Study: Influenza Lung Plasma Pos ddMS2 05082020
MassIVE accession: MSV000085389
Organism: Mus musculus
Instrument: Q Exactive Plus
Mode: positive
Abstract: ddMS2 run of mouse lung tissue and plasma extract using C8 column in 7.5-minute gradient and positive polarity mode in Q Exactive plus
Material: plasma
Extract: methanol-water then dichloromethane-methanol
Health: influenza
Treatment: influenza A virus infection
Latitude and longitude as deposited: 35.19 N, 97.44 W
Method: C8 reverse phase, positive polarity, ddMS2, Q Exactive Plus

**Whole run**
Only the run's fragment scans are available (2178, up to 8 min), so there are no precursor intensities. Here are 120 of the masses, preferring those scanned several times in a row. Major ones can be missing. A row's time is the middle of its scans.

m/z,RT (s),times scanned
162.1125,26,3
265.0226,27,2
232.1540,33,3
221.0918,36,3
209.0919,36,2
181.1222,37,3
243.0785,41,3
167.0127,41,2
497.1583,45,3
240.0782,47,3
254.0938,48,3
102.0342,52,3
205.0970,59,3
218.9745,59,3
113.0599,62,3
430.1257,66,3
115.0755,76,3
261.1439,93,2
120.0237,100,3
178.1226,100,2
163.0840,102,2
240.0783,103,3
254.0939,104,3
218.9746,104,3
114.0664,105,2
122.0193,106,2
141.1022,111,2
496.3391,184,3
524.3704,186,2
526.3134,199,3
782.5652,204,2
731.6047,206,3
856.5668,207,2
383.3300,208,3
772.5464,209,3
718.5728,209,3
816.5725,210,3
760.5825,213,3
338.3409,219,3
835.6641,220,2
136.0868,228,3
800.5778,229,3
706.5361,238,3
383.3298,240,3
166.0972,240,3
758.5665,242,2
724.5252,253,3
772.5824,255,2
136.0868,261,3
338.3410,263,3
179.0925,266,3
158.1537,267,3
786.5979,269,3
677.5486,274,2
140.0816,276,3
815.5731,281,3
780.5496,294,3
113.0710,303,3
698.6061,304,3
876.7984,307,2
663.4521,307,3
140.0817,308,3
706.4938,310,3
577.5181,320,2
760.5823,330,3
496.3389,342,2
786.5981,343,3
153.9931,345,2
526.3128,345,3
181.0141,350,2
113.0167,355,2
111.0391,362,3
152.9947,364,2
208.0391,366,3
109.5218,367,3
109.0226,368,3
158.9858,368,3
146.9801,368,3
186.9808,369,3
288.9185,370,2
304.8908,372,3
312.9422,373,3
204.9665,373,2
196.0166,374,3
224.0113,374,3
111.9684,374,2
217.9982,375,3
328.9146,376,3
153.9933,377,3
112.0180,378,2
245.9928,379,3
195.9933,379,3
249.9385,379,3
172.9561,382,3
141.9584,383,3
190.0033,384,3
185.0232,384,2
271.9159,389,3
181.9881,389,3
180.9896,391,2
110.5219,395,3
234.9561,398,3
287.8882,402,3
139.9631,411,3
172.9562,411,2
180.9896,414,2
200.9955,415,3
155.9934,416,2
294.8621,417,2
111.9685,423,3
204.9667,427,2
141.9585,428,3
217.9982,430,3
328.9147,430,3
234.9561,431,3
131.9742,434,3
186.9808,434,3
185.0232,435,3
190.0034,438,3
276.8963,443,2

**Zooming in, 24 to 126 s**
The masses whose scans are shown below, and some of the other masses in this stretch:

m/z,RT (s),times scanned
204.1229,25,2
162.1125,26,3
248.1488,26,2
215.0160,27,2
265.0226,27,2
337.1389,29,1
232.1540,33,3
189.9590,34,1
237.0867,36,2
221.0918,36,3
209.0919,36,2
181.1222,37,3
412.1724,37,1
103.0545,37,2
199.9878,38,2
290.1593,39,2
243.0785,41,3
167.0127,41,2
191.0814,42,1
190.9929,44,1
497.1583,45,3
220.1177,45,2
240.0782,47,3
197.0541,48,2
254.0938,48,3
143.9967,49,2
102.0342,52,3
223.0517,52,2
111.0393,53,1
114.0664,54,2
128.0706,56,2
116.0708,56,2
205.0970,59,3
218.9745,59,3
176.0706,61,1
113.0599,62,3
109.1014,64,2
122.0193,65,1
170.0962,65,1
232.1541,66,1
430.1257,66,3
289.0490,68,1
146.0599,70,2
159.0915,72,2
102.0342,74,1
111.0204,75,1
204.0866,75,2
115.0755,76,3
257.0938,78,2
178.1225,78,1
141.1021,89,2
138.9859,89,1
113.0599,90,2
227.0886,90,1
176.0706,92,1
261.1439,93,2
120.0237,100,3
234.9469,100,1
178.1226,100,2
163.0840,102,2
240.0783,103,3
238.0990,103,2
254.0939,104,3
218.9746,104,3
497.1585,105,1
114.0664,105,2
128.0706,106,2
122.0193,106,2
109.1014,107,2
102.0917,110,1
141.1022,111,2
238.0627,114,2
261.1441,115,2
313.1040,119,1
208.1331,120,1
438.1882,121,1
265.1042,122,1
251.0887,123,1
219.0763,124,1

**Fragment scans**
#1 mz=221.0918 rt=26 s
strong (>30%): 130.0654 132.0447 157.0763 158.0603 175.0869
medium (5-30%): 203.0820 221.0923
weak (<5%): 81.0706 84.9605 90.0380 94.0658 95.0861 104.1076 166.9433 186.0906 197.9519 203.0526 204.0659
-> [M+H]+ of C11H12N2O3; best candidate, uncertain: Oxindolylalanine, NC(CC1C(=O)Nc2ccccc21)C(=O)O. Confidence 0.62.
Possible structures for C11H12N2O3 [M+H]+ (probability): Oxindolylalanine, NC(CC1C(=O)Nc2ccccc21)C(=O)O (0.62); O=C(O)C1CC2c3ccccc3NOC2N1 (0.04); 2-(3-amino-2-oxo-3,4-dihydro-1H-quinolin-4-yl)acetic acid, NC1C(=O)Nc2ccccc2C1CC(=O)O (0.04); O=C(O)C1CC2(O)c3ccccc3NC2N1 (0.03); none of these (0.27)
Fragment ions: 130.0654 = C9H8N+ loss of C2H5NO3; 132.0447 = C8H6NO+ loss of C3H7NO2; 157.0763 = C10H9N2+ loss of CH2O2 + H2O; 158.0603 = C10H8NO+ loss of CH5NO2; 175.0869 = C10H11N2O+ loss of CH2O2; 203.0820 = C11H11N2O2+ loss of H2O; 204.0659 = C11H10NO3+ loss of NH3; 221.0923 = C11H13N2O3+ precursor

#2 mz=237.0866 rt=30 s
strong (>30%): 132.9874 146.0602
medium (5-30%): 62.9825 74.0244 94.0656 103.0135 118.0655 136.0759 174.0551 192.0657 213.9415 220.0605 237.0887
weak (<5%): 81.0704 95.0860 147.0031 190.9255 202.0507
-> [M+H]+ of C11H12N2O4; best candidate, uncertain: Formylkynurenine, NC(CC(=O)c1ccccc1NC=O)C(=O)O. This scan alone may not settle the call. Confidence 0.54.
Possible structures for C11H12N2O4 [M+H]+ (probability): Formylkynurenine, NC(CC(=O)c1ccccc1NC=O)C(=O)O (0.54); none of these (0.46)
Fragment ions: 74.0244 = C2H4NO2+ loss of C9H9NO2; 94.0656 = C6H8N+ loss of C5H5NO4; 103.0135 = C2H3N2O3+ loss of C9H10O; 118.0655 = C8H8N+ loss of C3H5NO4; 136.0759 = C8H10NO+ loss of C3H3NO3; 146.0602 = C9H8NO+ loss of C2H5NO3; 174.0551 = C10H8NO2+ loss of CH5NO2; 192.0657 = C10H10NO3+ loss of CH3NO; 220.0605 = C11H10NO4+ loss of NH3; 237.0887 = C11H13N2O4+ precursor

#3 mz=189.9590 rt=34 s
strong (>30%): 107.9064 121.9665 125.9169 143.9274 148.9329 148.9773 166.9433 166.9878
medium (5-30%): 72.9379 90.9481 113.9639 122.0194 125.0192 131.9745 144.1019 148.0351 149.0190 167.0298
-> Reads as inorganic or metal-containing ion. Confidence 0.80.

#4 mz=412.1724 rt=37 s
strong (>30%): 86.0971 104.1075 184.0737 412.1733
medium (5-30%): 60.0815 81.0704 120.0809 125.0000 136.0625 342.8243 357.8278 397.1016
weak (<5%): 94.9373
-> Tentatively the lipid LPC 8:2;O2 (C16H30NO9P, [M+H]+). Confidence 0.62.
Fragment ions: 60.0815 = C3H10N+; 81.0704 = C6H9+; 86.0971 = C5H12N+; 104.1075 = C5H14NO+; 120.0809 = C8H10N+; 125.0000 = C2H6O4P+; 184.0737 = C5H15NO4P+; 412.1733 = C16H31NO9P+ precursor

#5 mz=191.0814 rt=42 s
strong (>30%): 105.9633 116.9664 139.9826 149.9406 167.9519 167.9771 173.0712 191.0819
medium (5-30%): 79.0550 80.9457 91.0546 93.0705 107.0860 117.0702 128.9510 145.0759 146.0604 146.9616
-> C10H11N2O2+; most likely C10H10N2O2 as [M+H]+. No structure assigned. Much of the strong signal is not assigned to this ion.

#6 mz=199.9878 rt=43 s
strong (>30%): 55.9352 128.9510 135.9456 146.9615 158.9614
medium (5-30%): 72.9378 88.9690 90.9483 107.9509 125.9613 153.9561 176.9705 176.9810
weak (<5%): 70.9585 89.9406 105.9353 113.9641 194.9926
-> Reads as inorganic or metal-containing ion. Confidence 0.80.

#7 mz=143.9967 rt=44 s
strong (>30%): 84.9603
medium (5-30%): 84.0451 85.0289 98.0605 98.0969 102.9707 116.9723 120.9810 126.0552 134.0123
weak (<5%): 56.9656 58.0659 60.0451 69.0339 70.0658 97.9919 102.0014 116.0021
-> Likely calcium adduct ion: CaC4H5N2Na+. This scan alone may not settle the call. Confidence 0.78.

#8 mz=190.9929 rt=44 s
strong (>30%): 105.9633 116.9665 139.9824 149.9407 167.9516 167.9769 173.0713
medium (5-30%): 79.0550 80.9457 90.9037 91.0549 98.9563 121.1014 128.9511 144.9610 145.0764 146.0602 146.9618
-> Reads as inorganic or metal-containing ion. Confidence 0.80.

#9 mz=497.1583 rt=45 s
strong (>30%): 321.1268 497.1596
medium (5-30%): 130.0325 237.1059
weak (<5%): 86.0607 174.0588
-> Candidate ion formulas, none certain: C22H29N2O9S+ 0.35.

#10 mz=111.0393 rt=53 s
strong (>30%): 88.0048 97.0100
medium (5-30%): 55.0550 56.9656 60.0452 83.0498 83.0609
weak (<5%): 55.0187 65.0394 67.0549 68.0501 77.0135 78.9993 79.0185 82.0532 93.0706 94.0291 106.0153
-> Low-mass fragments fit 60.0452 C2H6NO+.

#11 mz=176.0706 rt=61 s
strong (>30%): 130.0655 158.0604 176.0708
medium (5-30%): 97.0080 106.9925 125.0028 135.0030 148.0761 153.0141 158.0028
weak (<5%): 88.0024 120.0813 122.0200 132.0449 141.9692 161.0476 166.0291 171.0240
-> C10H10NO2+; most likely C10H9NO2 as [M+H]+. No structure assigned. This scan alone may not settle the call. Confidence 0.84.
Possible structures for C10H9NO2 [M+H]+ (probability): Indole-3-acetic acid, O=C(O)Cc1c[nH]c2ccccc12 (0.10); 7-hydroxy-4-methyl-1H-quinolin-2-one, Cc1cc(=O)[nH]c2cc(O)ccc12 (0.04); none of these (0.86)
Fragment ions: 130.0655 = C9H8N+ loss of CH2O2; 148.0761 = C9H10NO+ loss of CO; 158.0604 = C10H8NO+ loss of H2O; 176.0708 = C10H10NO2+ precursor

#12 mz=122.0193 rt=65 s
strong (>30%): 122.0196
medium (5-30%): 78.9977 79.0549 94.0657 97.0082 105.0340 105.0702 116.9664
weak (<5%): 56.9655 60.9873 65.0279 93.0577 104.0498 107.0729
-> Unassigned.

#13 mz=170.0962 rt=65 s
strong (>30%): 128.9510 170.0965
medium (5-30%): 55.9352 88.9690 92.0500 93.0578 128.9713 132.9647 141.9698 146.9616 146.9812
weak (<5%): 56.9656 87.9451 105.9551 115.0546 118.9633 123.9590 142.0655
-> Composition C12H12N+; not identified further.

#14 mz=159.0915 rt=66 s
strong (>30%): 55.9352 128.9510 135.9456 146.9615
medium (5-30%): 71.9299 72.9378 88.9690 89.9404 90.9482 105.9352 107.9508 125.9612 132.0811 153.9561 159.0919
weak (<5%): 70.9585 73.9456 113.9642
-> Reads as inorganic or metal-containing ion. Confidence 0.80.

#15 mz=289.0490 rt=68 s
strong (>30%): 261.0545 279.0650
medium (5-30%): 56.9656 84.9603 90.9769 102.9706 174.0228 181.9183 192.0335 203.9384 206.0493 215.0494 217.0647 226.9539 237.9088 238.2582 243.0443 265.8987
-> Mass differences fit CO to 261.0545, C2H2O3 to 215.0494.

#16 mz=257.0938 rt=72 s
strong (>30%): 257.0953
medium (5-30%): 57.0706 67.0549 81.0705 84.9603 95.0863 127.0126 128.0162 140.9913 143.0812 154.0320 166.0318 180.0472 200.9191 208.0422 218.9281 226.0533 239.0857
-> Likely iron adduct ion: FeC10H21N2O2+. Confidence 0.72.

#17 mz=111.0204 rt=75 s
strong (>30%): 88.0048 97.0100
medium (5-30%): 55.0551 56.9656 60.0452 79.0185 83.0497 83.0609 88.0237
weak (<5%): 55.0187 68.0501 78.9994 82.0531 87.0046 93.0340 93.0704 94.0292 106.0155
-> Not annotated.

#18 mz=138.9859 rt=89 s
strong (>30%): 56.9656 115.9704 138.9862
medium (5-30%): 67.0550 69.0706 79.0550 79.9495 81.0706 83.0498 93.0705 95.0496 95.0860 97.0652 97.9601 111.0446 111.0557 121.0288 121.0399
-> Not annotated.

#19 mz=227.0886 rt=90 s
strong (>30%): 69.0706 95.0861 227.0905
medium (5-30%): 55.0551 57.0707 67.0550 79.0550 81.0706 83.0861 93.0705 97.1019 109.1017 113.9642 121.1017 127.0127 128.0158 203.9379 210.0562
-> Low-mass fragments fit 97.1019 C7H13+, 95.0861 C7H11+, 83.0861 C6H11+, 81.0706 C6H9+, 69.0706 C5H9+, 67.0550 C5H7+, 57.0707 C4H9+, 55.0551 C4H7+.

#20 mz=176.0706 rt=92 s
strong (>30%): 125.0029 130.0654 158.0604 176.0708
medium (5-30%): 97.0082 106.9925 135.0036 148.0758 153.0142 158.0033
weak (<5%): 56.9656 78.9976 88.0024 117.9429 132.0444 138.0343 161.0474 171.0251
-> C10H10NO2+; most likely C10H9NO2 as [M+H]+. No structure assigned. This scan alone may not settle the call. Confidence 0.89.
Fragment ions: 130.0654 = C9H8N+ loss of CH2O2; 132.0444 = C8H6NO+ loss of C2H4O; 148.0758 = C9H10NO+ loss of CO; 158.0604 = C10H8NO+ loss of H2O; 176.0708 = C10H10NO2+ precursor

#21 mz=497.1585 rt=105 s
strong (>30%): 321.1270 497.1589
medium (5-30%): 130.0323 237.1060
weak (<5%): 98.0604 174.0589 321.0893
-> Candidate ion formulas, none certain: C22H29N2O9S+ 0.27.

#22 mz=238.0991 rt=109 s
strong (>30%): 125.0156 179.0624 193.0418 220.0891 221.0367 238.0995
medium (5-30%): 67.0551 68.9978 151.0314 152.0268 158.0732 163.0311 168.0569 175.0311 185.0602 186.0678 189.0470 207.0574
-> [M+H]+ of C13H16ClNO, probably Ketamine, CNC1(c2ccccc2Cl)CCCCC1=O. Confidence 0.79. Class: Benzene and substituted derivatives.
Possible structures for C13H16ClNO [M+H]+ (probability): Ketamine, CNC1(c2ccccc2Cl)CCCCC1=O (0.79); 1-(2-chlorophenyl)-2-methyliminocyclohexan-1-ol, CN=C1CCCCC1(O)c1ccccc1Cl (0.09); none of these (0.12)
Fragment ions: 67.0551 = C5H7+ loss of C8H10ClNO; 125.0156 = C7H6Cl+ chlorobenzyl; 151.0314 = C9H8Cl+ loss of C4H9NO; 152.0268 = C8H7ClN+ loss of C5H10O; 158.0732 = C8H13ClN+ loss of C5H4O; 163.0311 = C10H8Cl+ loss of C3H9NO; 175.0311 = C11H8Cl+; 179.0624 = C11H12Cl+ loss of C2H5NO; 185.0602 = C9H12ClNO+•; 189.0470 = C12H10Cl+; 193.0418 = C11H10ClO+ loss of C2H7N; 207.0574 = C12H12ClO+ loss of CH5N; 220.0891 = C13H15ClN+ loss of H2O; 238.0995 = C13H17ClNO+ precursor

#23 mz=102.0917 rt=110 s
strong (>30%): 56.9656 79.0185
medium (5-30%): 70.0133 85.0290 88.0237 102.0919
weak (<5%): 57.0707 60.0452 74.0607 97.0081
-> Best ion formula, uncertain: C5H12NO+. Possibly formed in the source. Much of the strong signal is not assigned to this ion.

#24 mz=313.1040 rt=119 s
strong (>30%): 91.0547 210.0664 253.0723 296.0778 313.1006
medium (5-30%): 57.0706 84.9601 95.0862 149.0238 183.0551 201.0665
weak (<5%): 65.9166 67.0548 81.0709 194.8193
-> Best ion formula, uncertain: C14H13N6O3+. Confidence 0.70.
Fragment ions: 67.0548 = C5H7+; 81.0709 = C6H9+; 91.0547 = C7H7+; 149.0238 = C8H5O3+ loss of C6H8N6; 201.0665 = C11H9N2O2+ loss of C3H4N4O; 210.0664 = C12H8N3O+ loss of C2H5N3O2; 253.0723 = C13H9N4O2+ loss of CH4N2O; 296.0778 = C14H10N5O3+ loss of NH3

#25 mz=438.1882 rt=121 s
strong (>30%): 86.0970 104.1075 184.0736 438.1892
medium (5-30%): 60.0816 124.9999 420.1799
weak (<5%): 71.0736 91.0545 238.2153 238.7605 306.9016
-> Candidate ion formulas, none certain: C18H33NO9P+ 0.65; C23H29NNaO6+ 0.28. Top candidate: [M+H]+ of C18H32NO9P. Under C18H33NO9P+: assigned ions: 420.1799 C18H31NO8P+, 184.0736 C5H15NO4P+, 124.9999 C2H6O4P+, 104.1075 C5H14NO+, 86.0970 C5H12N+, 60.0816 C3H10N+.

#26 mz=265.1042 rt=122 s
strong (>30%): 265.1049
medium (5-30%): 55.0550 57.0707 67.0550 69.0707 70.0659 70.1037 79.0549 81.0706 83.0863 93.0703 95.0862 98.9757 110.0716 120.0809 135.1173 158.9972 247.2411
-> Low-mass fragments fit 135.1173 C10H15+, 120.0809 C8H10N+, 110.0716 C5H8N3+, 95.0862 C7H11+, 93.0703 C7H9+, 83.0863 C6H11+, 81.0706 C6H9+, 79.0549 C6H7+, 70.0659 C4H8N+, 69.0707 C5H9+, 67.0550 C5H7+, 57.0707 C4H9+, 55.0550 C4H7+. Possible markers: 120.0809 (phenylalanine immonium), 110.0716 (histidine immonium), 70.0659 (proline immonium).

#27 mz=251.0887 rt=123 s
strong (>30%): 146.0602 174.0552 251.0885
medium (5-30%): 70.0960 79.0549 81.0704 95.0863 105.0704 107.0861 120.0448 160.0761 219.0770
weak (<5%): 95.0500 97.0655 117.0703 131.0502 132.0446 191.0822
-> Low-mass fragments fit 107.0861 C8H11+, 105.0704 C8H9+, 95.0863 C7H11+, 81.0704 C6H9+, 79.0549 C6H7+.

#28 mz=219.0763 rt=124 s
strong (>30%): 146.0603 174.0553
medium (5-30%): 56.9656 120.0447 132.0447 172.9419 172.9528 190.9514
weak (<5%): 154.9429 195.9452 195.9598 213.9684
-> C11H11N2O3+; most likely C11H10N2O3 as [M+H]+. No structure assigned. Confidence 0.71.
Fragment ions: 120.0447 = C7H6NO+ loss of C4H5NO2; 132.0447 = C8H6NO+ loss of C3H5NO2; 146.0603 = C9H8NO+ loss of C2H3NO2; 174.0553 = C10H8NO2+ loss of CH3NO

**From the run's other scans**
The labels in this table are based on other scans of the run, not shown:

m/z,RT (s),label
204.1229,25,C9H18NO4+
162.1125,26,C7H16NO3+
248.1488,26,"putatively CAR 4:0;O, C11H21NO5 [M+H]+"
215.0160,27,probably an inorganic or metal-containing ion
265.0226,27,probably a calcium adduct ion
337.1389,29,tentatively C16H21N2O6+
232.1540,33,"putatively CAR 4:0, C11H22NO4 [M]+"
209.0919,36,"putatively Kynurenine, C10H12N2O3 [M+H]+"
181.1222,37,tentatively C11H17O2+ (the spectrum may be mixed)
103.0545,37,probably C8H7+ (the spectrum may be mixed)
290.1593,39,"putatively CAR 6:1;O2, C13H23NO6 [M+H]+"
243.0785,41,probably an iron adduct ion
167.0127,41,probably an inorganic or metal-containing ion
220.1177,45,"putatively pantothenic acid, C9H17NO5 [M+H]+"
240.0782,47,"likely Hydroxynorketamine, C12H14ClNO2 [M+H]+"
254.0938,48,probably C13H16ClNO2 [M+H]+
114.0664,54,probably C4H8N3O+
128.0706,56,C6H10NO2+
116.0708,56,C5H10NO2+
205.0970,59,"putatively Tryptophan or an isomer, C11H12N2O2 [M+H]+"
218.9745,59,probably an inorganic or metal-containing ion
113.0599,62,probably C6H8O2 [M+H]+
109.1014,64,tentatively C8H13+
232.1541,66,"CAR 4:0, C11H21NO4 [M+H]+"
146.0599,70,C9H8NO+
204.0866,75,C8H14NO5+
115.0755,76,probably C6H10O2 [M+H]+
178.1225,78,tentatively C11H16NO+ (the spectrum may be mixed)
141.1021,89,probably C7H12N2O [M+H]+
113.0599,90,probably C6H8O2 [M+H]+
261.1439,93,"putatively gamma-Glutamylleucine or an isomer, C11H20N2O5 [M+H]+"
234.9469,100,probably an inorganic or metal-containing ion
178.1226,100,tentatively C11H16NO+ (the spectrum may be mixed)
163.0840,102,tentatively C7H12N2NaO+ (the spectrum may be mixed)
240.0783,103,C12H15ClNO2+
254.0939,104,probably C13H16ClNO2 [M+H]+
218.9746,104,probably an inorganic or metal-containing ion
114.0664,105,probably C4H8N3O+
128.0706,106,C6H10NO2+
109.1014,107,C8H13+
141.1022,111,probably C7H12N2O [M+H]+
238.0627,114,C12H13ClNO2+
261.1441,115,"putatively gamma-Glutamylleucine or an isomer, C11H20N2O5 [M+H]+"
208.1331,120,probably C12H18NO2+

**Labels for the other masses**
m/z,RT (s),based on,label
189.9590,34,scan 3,probably an inorganic or metal-containing ion
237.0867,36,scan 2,"tentatively Formylkynurenine, C11H12N2O4 [M+H]+"
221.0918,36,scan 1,"tentatively Oxindolylalanine, C11H12N2O3 [M+H]+"
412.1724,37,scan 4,"tentatively LPC 8:2;O2, C16H30NO9P [M+H]+"
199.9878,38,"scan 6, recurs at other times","probably an inorganic or metal-containing ion (perhaps background, or a peak's tail)"
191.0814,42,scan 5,probably C10H10N2O2 [M+H]+ (the spectrum may be mixed)
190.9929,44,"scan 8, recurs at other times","probably an inorganic or metal-containing ion (perhaps background, or a peak's tail)"
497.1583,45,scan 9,unknown
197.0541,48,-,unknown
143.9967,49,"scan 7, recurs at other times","probably a calcium adduct ion (perhaps background, or a peak's tail)"
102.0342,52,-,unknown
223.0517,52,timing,probably [M+H-NH3]+ of the molecule that gives 240.0782 (likely Hydroxynorketamine)
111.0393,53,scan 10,unknown
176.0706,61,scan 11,probably C10H9NO2 [M+H]+
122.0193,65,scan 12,unknown
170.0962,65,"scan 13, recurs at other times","probably C12H12N+ (perhaps background, or a peak's tail)"
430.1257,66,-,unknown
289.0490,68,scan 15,unknown
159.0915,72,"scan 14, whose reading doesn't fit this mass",unknown
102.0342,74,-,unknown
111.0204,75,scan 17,unknown
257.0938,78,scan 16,probably an iron adduct ion
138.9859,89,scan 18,unknown
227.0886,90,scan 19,unknown
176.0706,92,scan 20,probably C10H9NO2 [M+H]+
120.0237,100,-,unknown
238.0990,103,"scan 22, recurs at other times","likely Ketamine, C13H16ClNO [M+H]+ (perhaps background, or a peak's tail)"
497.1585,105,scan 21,unknown
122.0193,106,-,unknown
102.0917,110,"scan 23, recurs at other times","tentatively C5H12NO+ (the spectrum may be mixed) (perhaps background, or a peak's tail)"
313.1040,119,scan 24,tentatively C14H13N6O3+
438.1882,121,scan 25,unknown
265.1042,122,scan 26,unknown
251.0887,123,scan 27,unknown
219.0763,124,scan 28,probably C11H10N2O3 [M+H]+

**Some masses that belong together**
- At 47 s, 2 masses probably come from one molecule, likely Hydroxynorketamine (C12H14ClNO2): 240.0782 [M+H]+ and 223.0517 [M+H-NH3]+.